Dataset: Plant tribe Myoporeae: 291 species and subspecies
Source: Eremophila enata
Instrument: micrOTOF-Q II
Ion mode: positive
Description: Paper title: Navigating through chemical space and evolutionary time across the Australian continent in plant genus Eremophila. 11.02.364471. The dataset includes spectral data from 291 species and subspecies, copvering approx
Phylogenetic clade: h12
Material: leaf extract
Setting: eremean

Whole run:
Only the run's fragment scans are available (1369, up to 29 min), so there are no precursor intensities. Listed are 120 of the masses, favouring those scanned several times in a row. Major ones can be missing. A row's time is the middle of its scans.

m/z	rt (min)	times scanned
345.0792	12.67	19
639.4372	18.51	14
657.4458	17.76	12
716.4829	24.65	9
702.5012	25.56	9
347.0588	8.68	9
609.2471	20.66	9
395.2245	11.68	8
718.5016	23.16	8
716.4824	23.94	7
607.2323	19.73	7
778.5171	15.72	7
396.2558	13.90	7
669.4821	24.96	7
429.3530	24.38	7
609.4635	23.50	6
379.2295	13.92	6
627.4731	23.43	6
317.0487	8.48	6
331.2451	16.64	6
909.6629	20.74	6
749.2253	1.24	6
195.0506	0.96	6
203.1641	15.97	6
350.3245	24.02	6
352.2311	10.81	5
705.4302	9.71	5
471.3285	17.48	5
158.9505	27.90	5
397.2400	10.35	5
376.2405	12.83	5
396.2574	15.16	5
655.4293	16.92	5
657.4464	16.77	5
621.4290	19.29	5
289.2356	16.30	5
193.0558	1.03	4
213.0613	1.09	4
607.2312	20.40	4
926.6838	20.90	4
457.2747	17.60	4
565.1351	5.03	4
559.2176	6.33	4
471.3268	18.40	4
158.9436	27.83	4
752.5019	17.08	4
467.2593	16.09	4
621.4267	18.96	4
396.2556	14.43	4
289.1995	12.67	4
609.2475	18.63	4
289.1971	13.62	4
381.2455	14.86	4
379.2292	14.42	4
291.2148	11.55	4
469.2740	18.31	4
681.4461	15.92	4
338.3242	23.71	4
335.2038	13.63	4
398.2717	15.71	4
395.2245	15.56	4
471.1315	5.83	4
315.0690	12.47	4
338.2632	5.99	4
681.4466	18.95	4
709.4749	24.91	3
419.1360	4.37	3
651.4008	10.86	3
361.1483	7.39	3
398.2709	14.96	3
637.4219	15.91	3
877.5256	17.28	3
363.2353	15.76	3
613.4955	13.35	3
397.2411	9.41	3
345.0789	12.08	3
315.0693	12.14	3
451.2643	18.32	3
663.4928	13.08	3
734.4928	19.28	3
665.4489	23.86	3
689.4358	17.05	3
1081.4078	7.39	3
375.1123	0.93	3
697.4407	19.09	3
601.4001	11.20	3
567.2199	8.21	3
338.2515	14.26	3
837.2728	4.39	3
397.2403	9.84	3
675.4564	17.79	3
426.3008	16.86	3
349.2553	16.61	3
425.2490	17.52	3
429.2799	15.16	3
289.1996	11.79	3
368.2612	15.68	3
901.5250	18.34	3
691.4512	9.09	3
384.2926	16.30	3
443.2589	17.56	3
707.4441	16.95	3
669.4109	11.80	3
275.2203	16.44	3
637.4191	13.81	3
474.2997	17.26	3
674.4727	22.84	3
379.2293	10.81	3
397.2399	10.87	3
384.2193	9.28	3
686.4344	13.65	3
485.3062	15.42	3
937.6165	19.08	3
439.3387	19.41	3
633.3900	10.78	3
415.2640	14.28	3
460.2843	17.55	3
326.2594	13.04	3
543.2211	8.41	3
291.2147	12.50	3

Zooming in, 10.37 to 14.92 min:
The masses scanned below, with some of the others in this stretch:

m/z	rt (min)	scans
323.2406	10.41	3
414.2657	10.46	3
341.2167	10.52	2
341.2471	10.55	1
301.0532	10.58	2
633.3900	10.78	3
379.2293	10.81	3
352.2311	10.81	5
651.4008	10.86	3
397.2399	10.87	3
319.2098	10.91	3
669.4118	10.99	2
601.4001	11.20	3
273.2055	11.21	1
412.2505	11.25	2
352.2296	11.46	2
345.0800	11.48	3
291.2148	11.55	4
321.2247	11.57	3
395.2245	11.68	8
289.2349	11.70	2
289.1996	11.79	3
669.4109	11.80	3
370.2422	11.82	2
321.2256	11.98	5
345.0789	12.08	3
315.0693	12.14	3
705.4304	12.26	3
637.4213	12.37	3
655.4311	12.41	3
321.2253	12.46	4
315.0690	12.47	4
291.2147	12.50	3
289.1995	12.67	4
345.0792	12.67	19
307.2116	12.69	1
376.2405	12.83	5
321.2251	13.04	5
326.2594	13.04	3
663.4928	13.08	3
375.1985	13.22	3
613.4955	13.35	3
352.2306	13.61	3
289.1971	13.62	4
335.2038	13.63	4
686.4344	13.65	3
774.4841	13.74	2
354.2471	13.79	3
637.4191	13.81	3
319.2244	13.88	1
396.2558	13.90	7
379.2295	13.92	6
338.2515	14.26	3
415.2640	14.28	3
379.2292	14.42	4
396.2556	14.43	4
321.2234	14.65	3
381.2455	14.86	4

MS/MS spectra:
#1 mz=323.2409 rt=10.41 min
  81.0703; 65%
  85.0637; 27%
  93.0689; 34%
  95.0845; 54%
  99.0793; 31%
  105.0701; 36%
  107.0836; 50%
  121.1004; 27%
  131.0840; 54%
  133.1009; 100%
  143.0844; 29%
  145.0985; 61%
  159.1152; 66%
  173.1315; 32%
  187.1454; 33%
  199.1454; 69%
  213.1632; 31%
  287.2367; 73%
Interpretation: Best ion formula, uncertain: C16H35O6+. The call may need more than this one scan. (p = 0.57).
Peak formulas, by exact mass: 81.0703 C6H9+ | 85.0637 C5H9O+ | 93.0689 C7H9+ | 95.0845 C7H11+ | 99.0793 C6H11O+ | 105.0701 C8H9+ | 107.0836 C8H11+ | 131.0840 C10H11+ | 143.0844 C11H11+ | 159.1152 C12H15+ | 173.1315 C13H17+

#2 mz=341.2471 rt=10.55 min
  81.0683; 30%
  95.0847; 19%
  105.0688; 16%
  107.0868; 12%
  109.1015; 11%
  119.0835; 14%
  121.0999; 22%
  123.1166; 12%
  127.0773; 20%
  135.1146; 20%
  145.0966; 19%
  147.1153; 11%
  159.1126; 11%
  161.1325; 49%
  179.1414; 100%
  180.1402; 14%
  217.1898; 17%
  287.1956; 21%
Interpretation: Best ion formula, uncertain: C23H33O2+. (p = 0.83).
Peak formulas, by exact mass: 81.0683 C6H9+ | 95.0847 C7H11+ | 105.0688 C8H9+ | 107.0868 C8H11+ | 109.1015 C8H13+ | 119.0835 C9H11+ | 123.1166 C9H15+ | 147.1153 C11H15+ | 161.1325 C12H17+ | 179.1414 C12H19O+

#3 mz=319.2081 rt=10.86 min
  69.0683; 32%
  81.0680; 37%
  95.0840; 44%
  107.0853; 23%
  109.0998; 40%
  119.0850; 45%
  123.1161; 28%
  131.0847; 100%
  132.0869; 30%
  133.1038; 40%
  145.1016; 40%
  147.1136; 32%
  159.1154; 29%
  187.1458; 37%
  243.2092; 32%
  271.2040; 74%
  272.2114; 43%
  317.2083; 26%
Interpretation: Best ion formula, uncertain: C16H31O6+. The call may need more than this one scan. (p = 0.57).
Peak formulas, by exact mass: 69.0683 C5H9+ | 81.0680 C6H9+ | 95.0840 C7H11+ | 107.0853 C8H11+ | 109.0998 C8H13+ | 119.0850 C9H11+ | 123.1161 C9H15+ | 131.0847 C10H11+ | 145.1016 C11H13+ | 159.1154 C12H15+ | 187.1458 C14H19+

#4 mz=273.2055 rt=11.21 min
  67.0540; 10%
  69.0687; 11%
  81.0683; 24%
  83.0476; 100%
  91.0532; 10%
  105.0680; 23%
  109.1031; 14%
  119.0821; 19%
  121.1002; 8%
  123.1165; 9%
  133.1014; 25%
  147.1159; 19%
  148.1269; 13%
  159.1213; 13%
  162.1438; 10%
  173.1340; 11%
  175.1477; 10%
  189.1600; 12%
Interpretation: Best ion formula, uncertain: C15H29O4+. (p = 0.60).
Peak formulas, by exact mass: 67.0540 C5H7+ | 69.0687 C5H9+ | 81.0683 C6H9+ | 83.0476 C5H7O+ | 91.0532 C7H7+ | 105.0680 C8H9+ | 123.1165 C9H15+ | 147.1159 C11H15+ | 173.1340 C13H17+ | 175.1477 C13H19+
Ranked candidates for C15H28O4 [M+H]+: CC(C)C1CCC2(C)C(O)C(O)CC(C)(O)C2C1O: 14% | none of these: 86%

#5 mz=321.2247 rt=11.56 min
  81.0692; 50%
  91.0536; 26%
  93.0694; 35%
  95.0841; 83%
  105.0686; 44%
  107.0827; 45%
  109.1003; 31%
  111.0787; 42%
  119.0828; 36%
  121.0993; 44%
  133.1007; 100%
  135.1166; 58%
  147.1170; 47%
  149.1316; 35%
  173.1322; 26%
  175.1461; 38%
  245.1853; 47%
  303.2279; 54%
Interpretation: Best ion formula, uncertain: C16H33O6+. The call may need more than this one scan. (p = 0.54).
Peak formulas, by exact mass: 81.0692 C6H9+ | 91.0536 C7H7+ | 93.0694 C7H9+ | 95.0841 C7H11+ | 105.0686 C8H9+ | 109.1003 C8H13+ | 111.0787 C7H11O+ | 135.1166 C10H15+ | 147.1170 C11H15+ | 149.1316 C11H17+ | 173.1322 C13H17+ | 175.1461 C13H19+

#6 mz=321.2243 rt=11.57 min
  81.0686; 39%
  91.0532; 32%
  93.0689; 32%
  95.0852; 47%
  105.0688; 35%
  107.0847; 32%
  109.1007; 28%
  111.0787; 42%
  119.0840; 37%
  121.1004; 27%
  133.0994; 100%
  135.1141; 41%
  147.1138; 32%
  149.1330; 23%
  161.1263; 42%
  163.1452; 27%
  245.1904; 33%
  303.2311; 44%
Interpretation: Best ion formula, uncertain: C16H33O6+. The call may need more than this one scan. (p = 0.58).
Peak formulas, by exact mass: 81.0686 C6H9+ | 91.0532 C7H7+ | 93.0689 C7H9+ | 95.0852 C7H11+ | 105.0688 C8H9+ | 107.0847 C8H11+ | 109.1007 C8H13+ | 111.0787 C7H11O+ | 119.0840 C9H11+ | 149.1330 C11H17+

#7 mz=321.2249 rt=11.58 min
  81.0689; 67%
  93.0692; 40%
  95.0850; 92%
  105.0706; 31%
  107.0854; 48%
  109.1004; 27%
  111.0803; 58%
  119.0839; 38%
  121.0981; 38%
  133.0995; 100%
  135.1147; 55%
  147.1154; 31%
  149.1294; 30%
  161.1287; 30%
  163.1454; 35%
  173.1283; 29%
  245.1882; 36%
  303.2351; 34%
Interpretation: Best ion formula, uncertain: C16H33O6+. The call may need more than this one scan. Much of the strong signal is not assigned to this ion.

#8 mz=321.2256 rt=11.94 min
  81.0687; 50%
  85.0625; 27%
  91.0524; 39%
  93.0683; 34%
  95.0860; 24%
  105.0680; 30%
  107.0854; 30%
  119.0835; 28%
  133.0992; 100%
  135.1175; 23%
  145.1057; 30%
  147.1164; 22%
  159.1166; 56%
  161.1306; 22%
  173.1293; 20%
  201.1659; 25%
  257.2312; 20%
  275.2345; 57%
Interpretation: Best ion formula, uncertain: C16H33O6+. The call may need more than this one scan. (p = 0.74).
Peak formulas, by exact mass: 81.0687 C6H9+ | 91.0524 C7H7+ | 93.0683 C7H9+ | 95.0860 C7H11+ | 105.0680 C8H9+ | 107.0854 C8H11+ | 119.0835 C9H11+ | 135.1175 C10H15+ | 147.1164 C11H15+ | 159.1166 C12H15+ | 161.1306 C12H17+ | 201.1659 C15H21+

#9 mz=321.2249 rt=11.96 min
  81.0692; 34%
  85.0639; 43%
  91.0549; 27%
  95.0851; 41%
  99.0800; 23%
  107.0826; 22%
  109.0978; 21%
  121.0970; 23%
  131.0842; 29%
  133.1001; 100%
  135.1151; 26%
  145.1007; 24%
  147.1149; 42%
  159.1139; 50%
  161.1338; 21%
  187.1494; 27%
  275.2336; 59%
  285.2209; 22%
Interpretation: Best ion formula, uncertain: C16H33O6+. The call may need more than this one scan. (p = 0.57).
Peak formulas, by exact mass: 81.0692 C6H9+ | 85.0639 C5H9O+ | 91.0549 C7H7+ | 95.0851 C7H11+ | 99.0800 C6H11O+ | 131.0842 C10H11+ | 135.1151 C10H15+ | 145.1007 C11H13+ | 147.1149 C11H15+ | 161.1338 C12H17+ | 187.1494 C14H19+

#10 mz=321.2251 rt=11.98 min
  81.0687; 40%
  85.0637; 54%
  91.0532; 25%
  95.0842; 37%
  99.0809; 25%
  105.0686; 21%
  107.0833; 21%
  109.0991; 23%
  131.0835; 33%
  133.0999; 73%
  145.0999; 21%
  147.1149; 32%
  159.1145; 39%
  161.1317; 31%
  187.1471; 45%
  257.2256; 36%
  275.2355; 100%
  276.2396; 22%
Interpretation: Best ion formula, uncertain: C16H33O6+. The call may need more than this one scan. (p = 0.56).
Peak formulas, by exact mass: 81.0687 C6H9+ | 85.0637 C5H9O+ | 91.0532 C7H7+ | 95.0842 C7H11+ | 99.0809 C6H11O+ | 105.0686 C8H9+ | 131.0835 C10H11+ | 145.0999 C11H13+ | 147.1149 C11H15+ | 161.1317 C12H17+ | 187.1471 C14H19+

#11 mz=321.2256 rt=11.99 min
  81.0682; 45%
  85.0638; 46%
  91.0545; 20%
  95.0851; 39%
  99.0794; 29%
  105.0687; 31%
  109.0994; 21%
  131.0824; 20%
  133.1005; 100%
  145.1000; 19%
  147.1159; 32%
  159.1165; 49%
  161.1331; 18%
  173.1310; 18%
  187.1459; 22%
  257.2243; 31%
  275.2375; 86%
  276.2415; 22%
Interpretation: Best ion formula, uncertain: C16H33O6+. The call may need more than this one scan. (p = 0.73).
Peak formulas, by exact mass: 81.0682 C6H9+ | 85.0638 C5H9O+ | 91.0545 C7H7+ | 95.0851 C7H11+ | 99.0794 C6H11O+ | 105.0687 C8H9+ | 109.0994 C8H13+ | 145.1000 C11H13+ | 147.1159 C11H15+ | 159.1165 C12H15+ | 161.1331 C12H17+ | 173.1310 C13H17+ | 187.1459 C14H19+

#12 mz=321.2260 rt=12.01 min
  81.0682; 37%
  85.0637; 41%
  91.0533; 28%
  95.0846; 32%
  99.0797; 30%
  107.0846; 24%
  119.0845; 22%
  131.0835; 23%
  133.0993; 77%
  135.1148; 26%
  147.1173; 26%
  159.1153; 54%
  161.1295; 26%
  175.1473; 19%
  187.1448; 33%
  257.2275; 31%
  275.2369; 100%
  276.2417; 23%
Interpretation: Best ion formula, uncertain: C16H33O6+. The call may need more than this one scan. (p = 0.69).
Peak formulas, by exact mass: 81.0682 C6H9+ | 85.0637 C5H9O+ | 91.0533 C7H7+ | 95.0846 C7H11+ | 99.0797 C6H11O+ | 107.0846 C8H11+ | 119.0845 C9H11+ | 135.1148 C10H15+ | 147.1173 C11H15+ | 159.1153 C12H15+ | 175.1473 C13H19+

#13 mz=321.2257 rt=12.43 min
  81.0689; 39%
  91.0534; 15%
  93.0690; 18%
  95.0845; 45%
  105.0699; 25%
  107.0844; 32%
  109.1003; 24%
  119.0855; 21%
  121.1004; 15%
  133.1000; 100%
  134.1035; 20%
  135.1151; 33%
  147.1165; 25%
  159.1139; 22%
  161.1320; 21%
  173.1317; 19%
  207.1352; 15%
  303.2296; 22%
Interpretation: Best ion formula, uncertain: C16H33O6+. The call may need more than this one scan. (p = 0.64).
Peak formulas, by exact mass: 81.0689 C6H9+ | 91.0534 C7H7+ | 93.0690 C7H9+ | 95.0845 C7H11+ | 105.0699 C8H9+ | 107.0844 C8H11+ | 109.1003 C8H13+ | 119.0855 C9H11+ | 135.1151 C10H15+ | 147.1165 C11H15+ | 161.1320 C12H17+ | 173.1317 C13H17+

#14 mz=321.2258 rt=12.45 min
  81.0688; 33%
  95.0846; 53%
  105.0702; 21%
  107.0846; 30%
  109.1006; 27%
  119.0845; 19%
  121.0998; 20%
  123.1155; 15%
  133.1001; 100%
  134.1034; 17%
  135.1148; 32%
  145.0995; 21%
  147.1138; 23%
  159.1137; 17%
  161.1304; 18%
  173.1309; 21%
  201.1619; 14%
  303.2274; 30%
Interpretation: Best ion formula, uncertain: C16H33O6+. The call may need more than this one scan. (p = 0.63).
Peak formulas, by exact mass: 81.0688 C6H9+ | 95.0846 C7H11+ | 105.0702 C8H9+ | 107.0846 C8H11+ | 109.1006 C8H13+ | 119.0845 C9H11+ | 123.1155 C9H15+ | 135.1148 C10H15+ | 145.0995 C11H13+ | 161.1304 C12H17+ | 173.1309 C13H17+ | 201.1619 C15H21+

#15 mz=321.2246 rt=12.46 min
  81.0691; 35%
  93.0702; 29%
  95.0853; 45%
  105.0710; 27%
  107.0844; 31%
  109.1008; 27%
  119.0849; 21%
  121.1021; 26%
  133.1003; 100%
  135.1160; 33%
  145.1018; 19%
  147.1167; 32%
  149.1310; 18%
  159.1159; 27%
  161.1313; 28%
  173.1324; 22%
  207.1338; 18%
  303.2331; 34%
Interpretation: Best ion formula, uncertain: C16H33O6+. The call may need more than this one scan. (p = 0.57).
Peak formulas, by exact mass: 81.0691 C6H9+ | 93.0702 C7H9+ | 95.0853 C7H11+ | 105.0710 C8H9+ | 107.0844 C8H11+ | 109.1008 C8H13+ | 119.0849 C9H11+ | 135.1160 C10H15+ | 145.1018 C11H13+ | 147.1167 C11H15+ | 149.1310 C11H17+ | 159.1159 C12H15+ | 161.1313 C12H17+ | 173.1324 C13H17+

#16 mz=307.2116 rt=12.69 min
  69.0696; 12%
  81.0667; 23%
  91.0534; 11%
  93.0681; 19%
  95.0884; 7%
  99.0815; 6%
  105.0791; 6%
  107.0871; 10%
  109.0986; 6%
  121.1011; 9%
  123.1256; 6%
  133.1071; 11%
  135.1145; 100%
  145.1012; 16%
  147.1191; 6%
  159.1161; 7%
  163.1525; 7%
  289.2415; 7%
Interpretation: Best ion formula, uncertain: C19H31OS+. Much of the strong signal is not assigned to this ion.

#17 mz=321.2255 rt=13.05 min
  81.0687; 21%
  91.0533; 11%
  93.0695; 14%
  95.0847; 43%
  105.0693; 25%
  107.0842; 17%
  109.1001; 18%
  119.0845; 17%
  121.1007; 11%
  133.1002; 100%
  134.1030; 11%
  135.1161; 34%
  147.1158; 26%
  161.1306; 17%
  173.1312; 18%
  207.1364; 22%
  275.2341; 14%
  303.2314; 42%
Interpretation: Best ion formula, uncertain: C16H33O6+. The call may need more than this one scan. (p = 0.71).
Peak formulas, by exact mass: 81.0687 C6H9+ | 91.0533 C7H7+ | 93.0695 C7H9+ | 95.0847 C7H11+ | 105.0693 C8H9+ | 107.0842 C8H11+ | 109.1001 C8H13+ | 119.0845 C9H11+ | 135.1161 C10H15+ | 147.1158 C11H15+ | 161.1306 C12H17+ | 173.1312 C13H17+ | 207.1364 C13H19O2+

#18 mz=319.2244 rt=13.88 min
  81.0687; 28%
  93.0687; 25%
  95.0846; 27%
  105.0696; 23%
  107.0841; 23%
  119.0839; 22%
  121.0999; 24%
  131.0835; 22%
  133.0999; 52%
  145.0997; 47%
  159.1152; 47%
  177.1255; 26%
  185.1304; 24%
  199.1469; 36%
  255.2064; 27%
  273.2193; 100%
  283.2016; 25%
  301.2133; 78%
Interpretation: Ion formula C20H31O3+; adduct and structure open. (p = 0.98).
Peak formulas, by exact mass: 81.0687 C6H9+ | 93.0687 C7H9+ | 95.0846 C7H11+ | 105.0696 C8H9+ | 107.0841 C8H11+ | 119.0839 C9H11+ | 131.0835 C10H11+ | 145.0997 C11H13+ | 159.1152 C12H15+ | 177.1255 C12H17O+ | 185.1304 C14H17+ | 199.1469 C15H19+ | 273.2193 C19H29O+ loss of CH2O2 | 301.2133 C20H29O2+ loss of H2O

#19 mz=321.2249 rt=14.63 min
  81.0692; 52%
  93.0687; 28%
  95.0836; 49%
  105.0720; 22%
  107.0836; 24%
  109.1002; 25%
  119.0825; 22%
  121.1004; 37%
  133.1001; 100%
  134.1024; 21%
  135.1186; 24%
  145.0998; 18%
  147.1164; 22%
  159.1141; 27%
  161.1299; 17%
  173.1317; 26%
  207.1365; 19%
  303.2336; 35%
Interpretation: C16H33O6+; most likely C16H32O6 as [M+H]+. No structure assigned. A better scan would help confirm this. (p = 0.74).
Peak formulas, by exact mass: 81.0692 C6H9+ | 93.0687 C7H9+ | 95.0836 C7H11+ | 107.0836 C8H11+ | 109.1002 C8H13+ | 135.1186 C10H15+ | 145.0998 C11H13+ | 147.1164 C11H15+ | 173.1317 C13H17+ | 207.1365 C13H19O2+

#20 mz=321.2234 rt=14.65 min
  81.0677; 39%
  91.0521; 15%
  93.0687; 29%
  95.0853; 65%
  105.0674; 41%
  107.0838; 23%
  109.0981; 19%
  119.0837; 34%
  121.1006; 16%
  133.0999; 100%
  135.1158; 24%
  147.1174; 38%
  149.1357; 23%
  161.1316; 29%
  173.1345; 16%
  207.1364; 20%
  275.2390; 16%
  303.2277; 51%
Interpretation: Best ion formula, uncertain: C16H33O6+. A better scan would help confirm this. (p = 0.56).
Peak formulas, by exact mass: 93.0687 C7H9+ | 95.0853 C7H11+ | 107.0838 C8H11+ | 119.0837 C9H11+ | 135.1158 C10H15+ | 147.1174 C11H15+ | 161.1316 C12H17+ | 207.1364 C13H19O2+

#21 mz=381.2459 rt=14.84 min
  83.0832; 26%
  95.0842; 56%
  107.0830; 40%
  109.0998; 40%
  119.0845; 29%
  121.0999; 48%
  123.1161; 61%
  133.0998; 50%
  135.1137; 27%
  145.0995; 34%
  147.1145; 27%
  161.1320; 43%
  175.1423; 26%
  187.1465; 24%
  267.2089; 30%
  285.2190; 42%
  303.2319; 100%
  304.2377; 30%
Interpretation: Best ion formula, uncertain: C18H37O8+. The call may need more than this one scan. (p = 0.58).
Peak formulas, by exact mass: 95.0842 C7H11+ | 109.0998 C8H13+ | 119.0845 C9H11+ | 123.1161 C9H15+ | 145.0995 C11H13+ | 161.1320 C12H17+ | 187.1465 C14H19+
Ranked candidates for C18H36O8 [M+H]+: CC(O)COC(C)COC(C)COC(C)COC(C)COC(C)C(=O)O (in silico): 10% | none of these: 90%

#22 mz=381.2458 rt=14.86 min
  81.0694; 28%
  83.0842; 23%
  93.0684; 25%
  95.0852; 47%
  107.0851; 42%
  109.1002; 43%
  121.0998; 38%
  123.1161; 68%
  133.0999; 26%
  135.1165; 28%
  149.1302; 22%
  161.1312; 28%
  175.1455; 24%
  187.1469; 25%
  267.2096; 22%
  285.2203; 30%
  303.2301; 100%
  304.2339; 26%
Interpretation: Best ion formula, uncertain: C18H37O8+. The call may need more than this one scan. (p = 0.59).
Peak formulas, by exact mass: 81.0694 C6H9+ | 83.0842 C6H11+ | 93.0684 C7H9+ | 95.0852 C7H11+ | 107.0851 C8H11+ | 109.1002 C8H13+ | 123.1161 C9H15+ | 135.1165 C10H15+ | 161.1312 C12H17+ | 187.1469 C14H19+
Ranked candidates for C18H36O8 [M+H]+: CC(O)COC(C)COC(C)COC(C)COC(C)COC(C)C(=O)O (in silico): 10% | none of these: 90%

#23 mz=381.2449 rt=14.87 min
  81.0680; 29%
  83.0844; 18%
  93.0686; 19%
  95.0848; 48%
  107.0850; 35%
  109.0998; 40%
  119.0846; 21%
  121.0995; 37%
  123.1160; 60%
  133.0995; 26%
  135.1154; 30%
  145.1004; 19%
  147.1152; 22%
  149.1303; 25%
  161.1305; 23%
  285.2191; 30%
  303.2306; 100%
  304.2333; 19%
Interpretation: Best ion formula, uncertain: C18H37O8+. The call may need more than this one scan. (p = 0.57).
Peak formulas, by exact mass: 81.0680 C6H9+ | 83.0844 C6H11+ | 93.0686 C7H9+ | 95.0848 C7H11+ | 107.0850 C8H11+ | 109.0998 C8H13+ | 119.0846 C9H11+ | 123.1160 C9H15+ | 135.1154 C10H15+ | 145.1004 C11H13+ | 147.1152 C11H15+ | 161.1305 C12H17+
Ranked candidates for C18H36O8 [M+H]+: CC(O)COC(C)COC(C)COC(C)COC(C)COC(C)C(=O)O (in silico): 10% | none of these: 90%

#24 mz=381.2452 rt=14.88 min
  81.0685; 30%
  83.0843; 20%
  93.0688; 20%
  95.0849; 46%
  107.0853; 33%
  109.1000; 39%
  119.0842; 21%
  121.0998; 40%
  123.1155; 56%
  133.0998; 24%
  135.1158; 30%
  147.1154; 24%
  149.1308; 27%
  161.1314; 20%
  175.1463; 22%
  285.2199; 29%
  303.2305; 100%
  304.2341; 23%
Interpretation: Best ion formula, uncertain: C18H37O8+. The call may need more than this one scan. (p = 0.65).
Peak formulas, by exact mass: 81.0685 C6H9+ | 83.0843 C6H11+ | 93.0688 C7H9+ | 95.0849 C7H11+ | 107.0853 C8H11+ | 109.1000 C8H13+ | 119.0842 C9H11+ | 123.1155 C9H15+ | 135.1158 C10H15+ | 147.1154 C11H15+ | 149.1308 C11H17+ | 161.1314 C12H17+ | 175.1463 C13H19+
Ranked candidates for C18H36O8 [M+H]+: CC(O)COC(C)COC(C)COC(C)COC(C)COC(C)C(=O)O (in silico): 10% | none of these: 90%

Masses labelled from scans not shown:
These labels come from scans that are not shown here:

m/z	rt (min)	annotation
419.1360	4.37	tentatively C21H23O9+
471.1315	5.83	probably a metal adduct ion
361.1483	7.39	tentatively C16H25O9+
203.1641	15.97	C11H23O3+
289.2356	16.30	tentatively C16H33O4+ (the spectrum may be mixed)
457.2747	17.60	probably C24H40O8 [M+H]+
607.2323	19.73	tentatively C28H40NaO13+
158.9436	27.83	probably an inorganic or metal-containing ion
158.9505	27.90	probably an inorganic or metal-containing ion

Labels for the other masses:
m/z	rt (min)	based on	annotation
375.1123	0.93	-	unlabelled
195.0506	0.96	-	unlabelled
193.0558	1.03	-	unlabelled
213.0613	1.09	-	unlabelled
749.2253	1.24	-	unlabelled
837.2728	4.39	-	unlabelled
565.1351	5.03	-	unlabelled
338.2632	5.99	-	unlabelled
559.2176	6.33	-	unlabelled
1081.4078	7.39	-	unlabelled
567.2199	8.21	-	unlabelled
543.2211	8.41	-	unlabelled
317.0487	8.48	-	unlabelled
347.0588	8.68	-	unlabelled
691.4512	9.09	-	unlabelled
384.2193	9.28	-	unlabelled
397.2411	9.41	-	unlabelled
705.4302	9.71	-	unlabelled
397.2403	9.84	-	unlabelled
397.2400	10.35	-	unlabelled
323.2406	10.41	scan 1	tentatively C16H35O6+
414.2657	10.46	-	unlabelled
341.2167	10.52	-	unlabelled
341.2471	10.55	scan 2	tentatively C23H33O2+
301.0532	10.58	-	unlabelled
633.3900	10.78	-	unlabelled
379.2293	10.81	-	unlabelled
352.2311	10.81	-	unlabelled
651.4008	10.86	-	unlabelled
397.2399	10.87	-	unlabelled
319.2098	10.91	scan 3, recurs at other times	tentatively C16H31O6+ (perhaps background, or a peak's tail)
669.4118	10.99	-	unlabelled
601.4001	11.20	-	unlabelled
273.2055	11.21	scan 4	tentatively C15H29O4+
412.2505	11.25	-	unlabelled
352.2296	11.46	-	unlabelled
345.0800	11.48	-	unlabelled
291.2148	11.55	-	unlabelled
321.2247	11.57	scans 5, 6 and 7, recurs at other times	tentatively C16H33O6+ (perhaps background, or a peak's tail)
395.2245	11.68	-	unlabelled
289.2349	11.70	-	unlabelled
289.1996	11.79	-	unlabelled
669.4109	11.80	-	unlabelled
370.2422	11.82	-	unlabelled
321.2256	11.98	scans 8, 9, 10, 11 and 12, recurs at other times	tentatively C16H33O6+ (perhaps background, or a peak's tail)
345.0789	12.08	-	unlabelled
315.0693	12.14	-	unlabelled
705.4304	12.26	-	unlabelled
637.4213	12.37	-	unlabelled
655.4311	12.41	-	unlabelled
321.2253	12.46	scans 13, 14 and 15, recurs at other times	tentatively C16H33O6+ (perhaps background, or a peak's tail)
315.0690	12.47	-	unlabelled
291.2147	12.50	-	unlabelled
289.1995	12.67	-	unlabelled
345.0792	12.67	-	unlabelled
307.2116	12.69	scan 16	tentatively C19H31OS+ (the spectrum may be mixed)
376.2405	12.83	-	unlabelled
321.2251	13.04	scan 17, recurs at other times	tentatively C16H33O6+ (perhaps background, or a peak's tail)
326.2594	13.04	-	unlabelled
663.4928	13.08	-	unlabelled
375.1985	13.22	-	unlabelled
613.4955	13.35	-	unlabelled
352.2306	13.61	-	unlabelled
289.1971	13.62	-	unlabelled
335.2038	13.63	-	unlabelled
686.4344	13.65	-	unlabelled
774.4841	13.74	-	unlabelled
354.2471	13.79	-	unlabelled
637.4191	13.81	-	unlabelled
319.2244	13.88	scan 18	C20H31O3+
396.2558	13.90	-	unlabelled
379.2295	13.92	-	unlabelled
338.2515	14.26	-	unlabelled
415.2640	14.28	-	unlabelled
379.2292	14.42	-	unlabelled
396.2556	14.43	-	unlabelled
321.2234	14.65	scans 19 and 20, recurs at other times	probably C16H32O6 [M+H]+ (perhaps background, or a peak's tail)
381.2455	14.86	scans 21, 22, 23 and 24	tentatively C18H37O8+
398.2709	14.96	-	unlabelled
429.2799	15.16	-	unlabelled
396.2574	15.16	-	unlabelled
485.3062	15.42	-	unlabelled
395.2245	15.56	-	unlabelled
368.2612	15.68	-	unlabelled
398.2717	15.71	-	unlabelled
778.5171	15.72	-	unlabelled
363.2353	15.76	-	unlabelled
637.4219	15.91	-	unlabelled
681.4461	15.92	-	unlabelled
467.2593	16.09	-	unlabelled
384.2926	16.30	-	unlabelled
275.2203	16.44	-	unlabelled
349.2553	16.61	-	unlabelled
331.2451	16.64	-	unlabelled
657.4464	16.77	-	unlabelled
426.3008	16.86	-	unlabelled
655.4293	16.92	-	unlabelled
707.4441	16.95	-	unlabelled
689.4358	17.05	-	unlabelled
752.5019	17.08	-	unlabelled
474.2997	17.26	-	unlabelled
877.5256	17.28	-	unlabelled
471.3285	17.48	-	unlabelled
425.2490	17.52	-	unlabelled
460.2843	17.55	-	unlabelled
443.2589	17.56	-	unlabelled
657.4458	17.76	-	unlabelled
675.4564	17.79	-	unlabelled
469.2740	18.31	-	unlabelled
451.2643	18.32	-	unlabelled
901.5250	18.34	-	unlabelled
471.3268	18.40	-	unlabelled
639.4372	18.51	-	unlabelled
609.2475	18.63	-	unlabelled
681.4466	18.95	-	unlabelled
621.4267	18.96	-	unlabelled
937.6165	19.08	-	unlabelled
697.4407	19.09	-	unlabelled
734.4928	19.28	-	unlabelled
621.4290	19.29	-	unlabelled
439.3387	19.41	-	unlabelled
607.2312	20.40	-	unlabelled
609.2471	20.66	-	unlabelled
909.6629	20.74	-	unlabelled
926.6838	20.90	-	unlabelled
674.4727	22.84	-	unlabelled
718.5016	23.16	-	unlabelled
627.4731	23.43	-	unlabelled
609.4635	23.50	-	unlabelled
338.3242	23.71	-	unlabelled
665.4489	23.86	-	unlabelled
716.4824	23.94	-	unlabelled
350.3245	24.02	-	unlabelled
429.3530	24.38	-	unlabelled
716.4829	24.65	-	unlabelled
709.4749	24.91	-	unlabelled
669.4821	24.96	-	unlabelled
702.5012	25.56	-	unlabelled